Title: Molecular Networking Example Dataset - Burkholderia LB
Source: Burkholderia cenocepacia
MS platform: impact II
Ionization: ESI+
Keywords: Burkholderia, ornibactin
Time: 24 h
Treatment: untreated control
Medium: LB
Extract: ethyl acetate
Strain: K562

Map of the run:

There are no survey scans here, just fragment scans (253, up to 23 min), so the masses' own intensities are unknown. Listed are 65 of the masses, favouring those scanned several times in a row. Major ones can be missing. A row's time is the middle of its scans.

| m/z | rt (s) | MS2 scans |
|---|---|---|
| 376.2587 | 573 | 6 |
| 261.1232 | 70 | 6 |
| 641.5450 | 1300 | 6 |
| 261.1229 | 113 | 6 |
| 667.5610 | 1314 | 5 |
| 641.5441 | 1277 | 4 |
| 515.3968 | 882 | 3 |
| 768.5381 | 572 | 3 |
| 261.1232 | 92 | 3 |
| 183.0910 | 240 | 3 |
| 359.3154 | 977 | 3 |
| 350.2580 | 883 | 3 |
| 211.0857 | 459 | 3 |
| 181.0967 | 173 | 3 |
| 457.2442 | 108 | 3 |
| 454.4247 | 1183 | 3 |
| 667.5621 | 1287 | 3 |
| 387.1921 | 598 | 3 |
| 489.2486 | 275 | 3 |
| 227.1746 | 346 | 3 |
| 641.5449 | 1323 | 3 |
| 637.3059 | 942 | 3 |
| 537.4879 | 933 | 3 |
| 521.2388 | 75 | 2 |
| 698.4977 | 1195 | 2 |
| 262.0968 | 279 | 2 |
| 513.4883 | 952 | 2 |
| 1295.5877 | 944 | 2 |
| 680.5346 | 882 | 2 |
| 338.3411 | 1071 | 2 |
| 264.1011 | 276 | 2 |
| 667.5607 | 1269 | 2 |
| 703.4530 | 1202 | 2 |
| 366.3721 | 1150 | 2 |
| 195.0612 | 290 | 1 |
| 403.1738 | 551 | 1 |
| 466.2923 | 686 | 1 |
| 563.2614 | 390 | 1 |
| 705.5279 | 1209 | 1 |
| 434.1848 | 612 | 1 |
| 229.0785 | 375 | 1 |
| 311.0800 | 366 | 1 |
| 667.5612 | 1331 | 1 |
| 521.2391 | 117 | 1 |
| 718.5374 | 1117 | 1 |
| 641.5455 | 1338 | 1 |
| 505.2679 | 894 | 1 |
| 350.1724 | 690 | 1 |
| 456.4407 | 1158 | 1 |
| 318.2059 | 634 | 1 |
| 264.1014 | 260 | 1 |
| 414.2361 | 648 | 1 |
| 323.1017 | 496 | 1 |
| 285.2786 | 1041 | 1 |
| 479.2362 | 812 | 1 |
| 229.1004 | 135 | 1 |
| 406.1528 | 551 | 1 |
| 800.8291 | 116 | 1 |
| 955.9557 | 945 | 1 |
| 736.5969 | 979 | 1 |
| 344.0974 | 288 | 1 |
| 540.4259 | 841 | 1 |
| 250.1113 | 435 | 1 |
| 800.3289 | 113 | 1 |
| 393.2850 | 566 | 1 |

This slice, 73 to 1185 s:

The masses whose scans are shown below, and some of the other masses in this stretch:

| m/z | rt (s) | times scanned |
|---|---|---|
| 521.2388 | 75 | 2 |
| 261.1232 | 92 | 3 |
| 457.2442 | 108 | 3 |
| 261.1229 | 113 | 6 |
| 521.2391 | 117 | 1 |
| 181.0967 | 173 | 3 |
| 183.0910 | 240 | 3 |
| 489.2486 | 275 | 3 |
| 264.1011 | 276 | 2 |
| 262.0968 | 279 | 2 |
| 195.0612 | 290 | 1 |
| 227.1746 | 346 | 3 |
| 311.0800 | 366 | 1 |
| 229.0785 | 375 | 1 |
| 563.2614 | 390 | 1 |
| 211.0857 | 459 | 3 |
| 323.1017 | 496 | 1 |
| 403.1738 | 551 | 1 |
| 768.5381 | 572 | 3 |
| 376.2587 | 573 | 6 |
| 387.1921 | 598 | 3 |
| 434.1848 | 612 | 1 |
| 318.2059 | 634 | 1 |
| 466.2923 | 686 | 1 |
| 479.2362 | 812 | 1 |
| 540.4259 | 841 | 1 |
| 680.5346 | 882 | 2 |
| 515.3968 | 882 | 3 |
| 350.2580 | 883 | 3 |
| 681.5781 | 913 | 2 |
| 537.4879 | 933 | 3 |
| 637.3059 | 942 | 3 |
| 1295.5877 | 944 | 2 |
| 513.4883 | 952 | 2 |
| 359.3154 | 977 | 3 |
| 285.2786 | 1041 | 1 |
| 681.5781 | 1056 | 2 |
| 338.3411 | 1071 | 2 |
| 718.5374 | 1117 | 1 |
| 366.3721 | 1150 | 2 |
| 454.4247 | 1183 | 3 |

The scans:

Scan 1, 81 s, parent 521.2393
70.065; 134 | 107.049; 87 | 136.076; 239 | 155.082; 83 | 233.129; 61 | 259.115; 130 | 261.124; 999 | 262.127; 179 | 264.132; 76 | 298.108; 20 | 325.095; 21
The ion is C28H33N4O6+. (p = 1.00). Class: Carboxylic acids and derivatives.
Fragment ions: 264.132 C13H18N3O3+ | 259.115 C12H19O6+ | 233.129 C13H17N2O2+ | 155.082 C7H11N2O2+ | 136.076 C8H10NO+ | 107.049 C7H7O+ | 70.065 C4H8N+

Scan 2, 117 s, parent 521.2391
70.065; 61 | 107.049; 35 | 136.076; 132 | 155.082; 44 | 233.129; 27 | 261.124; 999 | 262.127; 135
The ion is C28H33N4O6+. (p = 1.00). Class: Carboxylic acids and derivatives.
Fragment ions: 261.124 C14H17N2O3+ | 155.082 C7H11N2O2+ | 136.076 C8H10NO+ | 70.065 C4H8N+

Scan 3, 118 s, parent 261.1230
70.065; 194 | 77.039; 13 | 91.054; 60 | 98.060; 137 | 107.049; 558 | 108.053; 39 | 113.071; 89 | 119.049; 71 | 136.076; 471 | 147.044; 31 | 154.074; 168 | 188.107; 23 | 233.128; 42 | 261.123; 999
Putatively cyclo(tyrosyl-prolyl) (C14H16N2O3, [M+H]+): O=C1C(Cc2ccc(O)cc2)N=C(O)C2CCCN12. Belongs to Organic acids and derivatives / Carboxylic acids and derivatives.
Fragment ions: 261.123 C14H17N2O3+ (precursor) | 233.128 C13H17N2O2+ (loss of CO) | 188.107 C12H14NO+ (loss of C2H3NO2) | 147.044 C9H7O2+ | 136.076 C8H10NO+ tyrosine immonium | 119.049 C8H7O+ | 113.071 C5H9N2O+ | 107.049 C7H7O+ hydroxybenzyl | 98.060 C5H8NO+ | 91.054 C7H7+ benzyl/tropylium | 70.065 C4H8N+ pyrrolinium (proline/pyrrolidine immonium)

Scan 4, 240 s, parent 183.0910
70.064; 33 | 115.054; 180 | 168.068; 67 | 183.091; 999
Ion C12H11N2+, likely [M+H]+ of C12H10N2; structure open. (p = 0.98).
Fragment ions: 183.091 C12H11N2+ (precursor) | 115.054 C9H7+ (loss of C3H4N2)
Structure candidates for C12H10N2 [M+H]+, most likely first: Harman, Cc1nccc2c1[nH]c1ccccc12 (0.44) | Marinoquinoline A, Cc1nc2ccccc2c2cc[nH]c12 (0.08) | 2,6-dimethylpyrrolo[3,2-f]indole, CC1=Cc2cc3c(cc2=N1)N=C(C)C=3 (0.06) | other (0.42)

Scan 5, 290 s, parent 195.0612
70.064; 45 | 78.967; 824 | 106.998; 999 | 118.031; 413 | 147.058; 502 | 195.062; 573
Tentative composition C6H15N2OS2+. This spectrum alone may not be enough to confirm it. (p = 0.67).
Fragment ions: 195.062 C6H15N2OS2+ (precursor) | 147.058 C5H11N2OS+ (loss of CH4S) | 118.031 C4H8NOS+ (loss of C2H7NS) | 106.998 C3H7S2+ (loss of C3H8N2O) | 78.967 CH3S2+ | 70.064 C4H8N+

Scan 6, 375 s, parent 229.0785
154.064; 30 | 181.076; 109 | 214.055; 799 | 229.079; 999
Ion C13H13N2S+, likely [M+H]+ of C13H12N2S; structure open. (p = 0.91).
Fragment ions: 229.079 C13H13N2S+ (precursor) | 181.076 C12H9N2+ (loss of CH4S)

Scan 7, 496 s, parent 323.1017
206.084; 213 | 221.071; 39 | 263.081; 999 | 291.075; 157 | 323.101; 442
Ion C18H15N2O4+, likely [M+H]+ of C18H14N2O4; structure open. (p = 0.99).
Fragment ions: 323.101 C18H15N2O4+ (precursor) | 291.075 C17H11N2O3+ (loss of CH4O) | 263.081 C16H11N2O2+ (loss of C2H4O2)

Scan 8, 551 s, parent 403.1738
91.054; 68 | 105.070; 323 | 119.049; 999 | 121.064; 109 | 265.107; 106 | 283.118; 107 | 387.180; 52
Ion C22H27O7+, likely [M+H]+ of C22H26O7; structure open. (p = 0.95). Class: Benzene and substituted derivatives.
Fragment ions: 283.118 C14H19O6+ | 265.107 C14H17O5+ | 121.064 C8H9O+ | 119.049 C8H7O+ | 105.070 C8H9+ | 91.054 C7H7+
Structure candidates for C22H26O7 [M+H]+, most likely first: Cc1ccc(C2OC3COC(c4ccc(CO)cc4)OC3C(C(O)CO)O2)cc1 (in silico) (0.06) | Cc1ccc(C2OCC3OC(c4ccc(CO)cc4)OC(C(O)CO)C3O2)cc1 (in silico) (0.04) | Cc1ccc(C(=O)OCC(O)C(O)C(O)C2COC(c3ccc(C)cc3)O2)cc1 (in silico) (0.04) | other (0.86)

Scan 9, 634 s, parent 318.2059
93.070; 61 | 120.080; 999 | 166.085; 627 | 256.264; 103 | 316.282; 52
The ion is C19H28NO3+. (p = 1.00). Class: Carboxylic acids and derivatives.
Fragment ions: 166.085 C9H12NO2+ | 120.080 C8H10N+ | 93.070 C7H9+

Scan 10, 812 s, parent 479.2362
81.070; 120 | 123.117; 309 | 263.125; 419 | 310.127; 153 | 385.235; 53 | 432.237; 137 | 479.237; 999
Ion C22H36N2NaO8+, likely [M+Na]+ of C22H36N2O8; structure open. (p = 0.90). Class: Prenol lipids.
Fragment ions: 479.237 C22H36N2NaO8+ (precursor) | 385.235 C19H33N2O6+ (loss of C3H3NaO2) | 123.117 C9H15+ | 81.070 C6H9+

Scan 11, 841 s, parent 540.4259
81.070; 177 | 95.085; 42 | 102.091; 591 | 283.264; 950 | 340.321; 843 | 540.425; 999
Ion C31H58NO6+, likely [M+H]+ of C31H57NO6; structure open. (p = 0.89). Class: Fatty Acyls. This scan alone may not settle the call.
Fragment ions: 540.425 C31H58NO6+ (precursor) | 340.321 C21H42NO2+ | 283.264 C18H35O2+ | 102.091 C5H12NO+ | 95.085 C7H11+ | 81.070 C6H9+
Structure candidates for C31H57NO6 [M+H]+, most likely first: CCCCCCCCCCCCCCCC(=O)OCCN1C(C)(C)CC(OC(=O)CCC(=O)O)CC1(C)C (in silico) (0.20) | other (0.80)

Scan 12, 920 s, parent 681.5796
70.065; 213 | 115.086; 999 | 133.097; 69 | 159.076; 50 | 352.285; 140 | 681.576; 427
[M+H]+ of C40H76N2O6; a weak lead is CCCCCCCCCCCCCC(CC(=O)NC(CCCN)C(=O)O)OC(=O)CC(O)CCCCCCCC1CC1CCCCCC or something close to it. (p = 0.51). Class: Carboxylic acids and derivatives.
Fragment ions: 681.576 C40H77N2O6+ (precursor) | 352.285 C21H38NO3+ | 159.076 C6H11N2O3+ | 133.097 C5H13N2O2+ | 115.086 C5H11N2O+ | 70.065 C4H8N+

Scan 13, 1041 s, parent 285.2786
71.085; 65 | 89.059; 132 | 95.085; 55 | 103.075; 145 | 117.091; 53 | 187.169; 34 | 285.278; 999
Ion C18H37O2+, likely [M+H]+ of C18H36O2; structure open. (p = 1.00). Class: Fatty Acyls.
Fragment ions: 285.278 C18H37O2+ (precursor) | 187.169 C11H23O2+ (loss of C7H14) | 117.091 C6H13O2+ | 103.075 C5H11O2+ | 95.085 C7H11+ | 71.085 C5H11+

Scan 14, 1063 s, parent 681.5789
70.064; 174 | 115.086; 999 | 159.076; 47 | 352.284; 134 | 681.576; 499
[M+H]+ of C40H76N2O6; a weak lead is CCCCCCCCCCCCCC(CC(=O)NC(CCCN)C(=O)O)OC(=O)CC(O)CCCCCCCC1CC1CCCCCC or something close to it. (p = 0.51). Class: Carboxylic acids and derivatives.
Fragment ions: 681.576 C40H77N2O6+ (precursor) | 352.284 C21H38NO3+ | 159.076 C6H11N2O3+ | 115.086 C5H11N2O+ | 70.064 C4H8N+

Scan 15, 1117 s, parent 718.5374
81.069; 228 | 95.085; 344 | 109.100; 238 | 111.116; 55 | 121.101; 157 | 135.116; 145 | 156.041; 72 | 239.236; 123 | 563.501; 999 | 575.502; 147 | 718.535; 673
The ion is C39H77NO8P+. (p = 0.96). Class: Glycerophospholipids.
Fragment ions: 718.535 C39H77NO8P+ (precursor) | 575.502 C37H67O4+ | 563.501 C36H67O4+ | 239.236 C16H31O+ | 156.041 C3H11NO4P+ | 135.116 C10H15+ | 121.101 C9H13+ | 111.116 C8H15+ | 109.100 C8H13+ | 95.085 C7H11+ | 81.069 C6H9+

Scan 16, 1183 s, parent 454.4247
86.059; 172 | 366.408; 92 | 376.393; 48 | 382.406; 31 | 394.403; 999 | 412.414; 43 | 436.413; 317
Ion C28H56NO3+, likely [M+H]+ of C28H55NO3; structure open. (p = 0.87).
Fragment ions: 436.413 C28H54NO2+ (loss of H2O) | 412.414 C26H54NO2+ (loss of C2H2O) | 394.403 C26H52NO+ (loss of C2H4O2) | 376.393 C26H50N+ (loss of C2H6O3) | 366.408 C25H52N+ (loss of C3H4O3) | 86.059 C4H8NO+
Structure candidates for C28H55NO3 [M+H]+, most likely first: CCCCCCCCCCCCCCCCCCCCCCCC(=O)C(CO)NC(C)=O (in silico) (0.12) | other (0.88)

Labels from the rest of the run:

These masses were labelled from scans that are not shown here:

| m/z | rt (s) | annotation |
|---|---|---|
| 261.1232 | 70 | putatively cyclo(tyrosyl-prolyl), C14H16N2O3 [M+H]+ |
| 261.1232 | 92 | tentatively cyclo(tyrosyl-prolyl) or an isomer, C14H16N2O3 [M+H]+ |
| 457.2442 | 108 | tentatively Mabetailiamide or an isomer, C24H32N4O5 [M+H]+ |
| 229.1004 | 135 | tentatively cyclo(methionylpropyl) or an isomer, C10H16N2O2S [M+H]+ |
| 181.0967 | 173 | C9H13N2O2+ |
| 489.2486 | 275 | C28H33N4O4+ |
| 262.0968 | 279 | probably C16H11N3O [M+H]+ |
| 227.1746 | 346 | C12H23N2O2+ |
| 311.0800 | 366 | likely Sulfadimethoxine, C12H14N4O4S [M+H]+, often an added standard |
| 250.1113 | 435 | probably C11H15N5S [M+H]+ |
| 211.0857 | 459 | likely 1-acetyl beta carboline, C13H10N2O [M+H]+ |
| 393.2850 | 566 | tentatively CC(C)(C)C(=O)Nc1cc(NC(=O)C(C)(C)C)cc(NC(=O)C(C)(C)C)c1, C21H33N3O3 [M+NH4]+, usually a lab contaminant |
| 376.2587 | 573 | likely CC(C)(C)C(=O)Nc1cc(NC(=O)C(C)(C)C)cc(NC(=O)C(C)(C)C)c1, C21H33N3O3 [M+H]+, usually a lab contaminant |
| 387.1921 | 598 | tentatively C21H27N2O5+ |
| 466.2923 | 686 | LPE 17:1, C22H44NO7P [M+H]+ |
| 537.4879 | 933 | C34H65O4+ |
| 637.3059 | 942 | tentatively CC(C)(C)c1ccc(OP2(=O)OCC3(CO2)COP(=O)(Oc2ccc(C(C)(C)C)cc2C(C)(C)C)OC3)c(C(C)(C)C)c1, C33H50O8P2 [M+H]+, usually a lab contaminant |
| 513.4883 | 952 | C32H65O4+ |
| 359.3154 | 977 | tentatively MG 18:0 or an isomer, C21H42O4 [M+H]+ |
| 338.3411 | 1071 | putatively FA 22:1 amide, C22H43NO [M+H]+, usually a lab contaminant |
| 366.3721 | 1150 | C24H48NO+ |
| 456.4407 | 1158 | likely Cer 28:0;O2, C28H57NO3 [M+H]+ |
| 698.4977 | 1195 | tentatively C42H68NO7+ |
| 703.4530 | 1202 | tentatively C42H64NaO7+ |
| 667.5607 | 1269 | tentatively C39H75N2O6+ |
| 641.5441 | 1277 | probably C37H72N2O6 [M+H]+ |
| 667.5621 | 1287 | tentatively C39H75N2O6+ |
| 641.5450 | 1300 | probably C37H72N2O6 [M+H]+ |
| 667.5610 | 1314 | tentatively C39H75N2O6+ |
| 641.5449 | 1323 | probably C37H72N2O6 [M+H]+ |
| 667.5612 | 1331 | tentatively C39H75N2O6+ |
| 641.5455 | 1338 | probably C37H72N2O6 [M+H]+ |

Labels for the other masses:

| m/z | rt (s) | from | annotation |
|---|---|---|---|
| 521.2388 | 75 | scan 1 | C28H33N4O6+ |
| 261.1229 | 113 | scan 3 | putatively cyclo(tyrosyl-prolyl), C14H16N2O3 [M+H]+ |
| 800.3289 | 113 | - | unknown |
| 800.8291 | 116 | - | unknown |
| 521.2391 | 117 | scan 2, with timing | probably [2M+H]+ of the molecule that gives 261.1229 (putatively cyclo(tyrosyl-prolyl)) |
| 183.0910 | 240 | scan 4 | probably C12H10N2 [M+H]+ |
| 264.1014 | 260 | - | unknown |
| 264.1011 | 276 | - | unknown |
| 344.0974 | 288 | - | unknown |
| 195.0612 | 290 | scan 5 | tentatively C6H15N2OS2+ |
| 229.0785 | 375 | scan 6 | probably C13H12N2S [M+H]+ |
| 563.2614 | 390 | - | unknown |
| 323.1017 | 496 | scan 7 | probably C18H14N2O4 [M+H]+ |
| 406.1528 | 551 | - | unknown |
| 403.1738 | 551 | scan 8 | probably C22H26O7 [M+H]+ |
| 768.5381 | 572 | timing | probably [2M+NH4]+ of the molecule that gives 376.2587 (C21H33N3O3), usually a lab contaminant |
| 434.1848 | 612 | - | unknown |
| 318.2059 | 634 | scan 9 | C19H28NO3+ |
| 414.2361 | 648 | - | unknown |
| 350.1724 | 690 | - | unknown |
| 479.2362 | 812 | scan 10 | probably C22H36N2O8 [M+Na]+ |
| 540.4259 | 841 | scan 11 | probably C31H57NO6 [M+H]+ |
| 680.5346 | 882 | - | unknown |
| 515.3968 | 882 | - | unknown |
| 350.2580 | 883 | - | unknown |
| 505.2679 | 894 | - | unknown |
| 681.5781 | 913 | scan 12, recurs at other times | tentatively CCCCCCCCCCCCCC(CC(=O)NC(CCCN)C(=O)O)OC(=O)CC(O)CCCCCCCC1CC1CCCCCC or an isomer, C40H76N2O6 [M+H]+ (perhaps background, or a peak's tail) |
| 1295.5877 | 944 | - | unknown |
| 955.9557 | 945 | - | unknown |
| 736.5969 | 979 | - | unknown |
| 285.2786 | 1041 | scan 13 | probably C18H36O2 [M+H]+ |
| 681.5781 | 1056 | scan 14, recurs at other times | tentatively CCCCCCCCCCCCCC(CC(=O)NC(CCCN)C(=O)O)OC(=O)CC(O)CCCCCCCC1CC1CCCCCC or an isomer, C40H76N2O6 [M+H]+ (perhaps background, or a peak's tail) |
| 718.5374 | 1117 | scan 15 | C39H77NO8P+ |
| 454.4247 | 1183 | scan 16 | probably C28H55NO3 [M+H]+ |
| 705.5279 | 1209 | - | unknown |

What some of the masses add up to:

- At 113 s, 2 masses probably come from one molecule, putatively cyclo(tyrosyl-prolyl) (C14H16N2O3): 261.1229 [M+H]+ and 521.2391 [2M+H]+.
- At 573 s, 2 masses probably come from one molecule, likely CC(C)(C)C(=O)Nc1cc(NC(=O)C(C)(C)C)cc(NC(=O)C(C)(C)C)c1 (C21H33N3O3), usually a lab contaminant: 376.2587 [M+H]+ and 768.5381 [2M+NH4]+.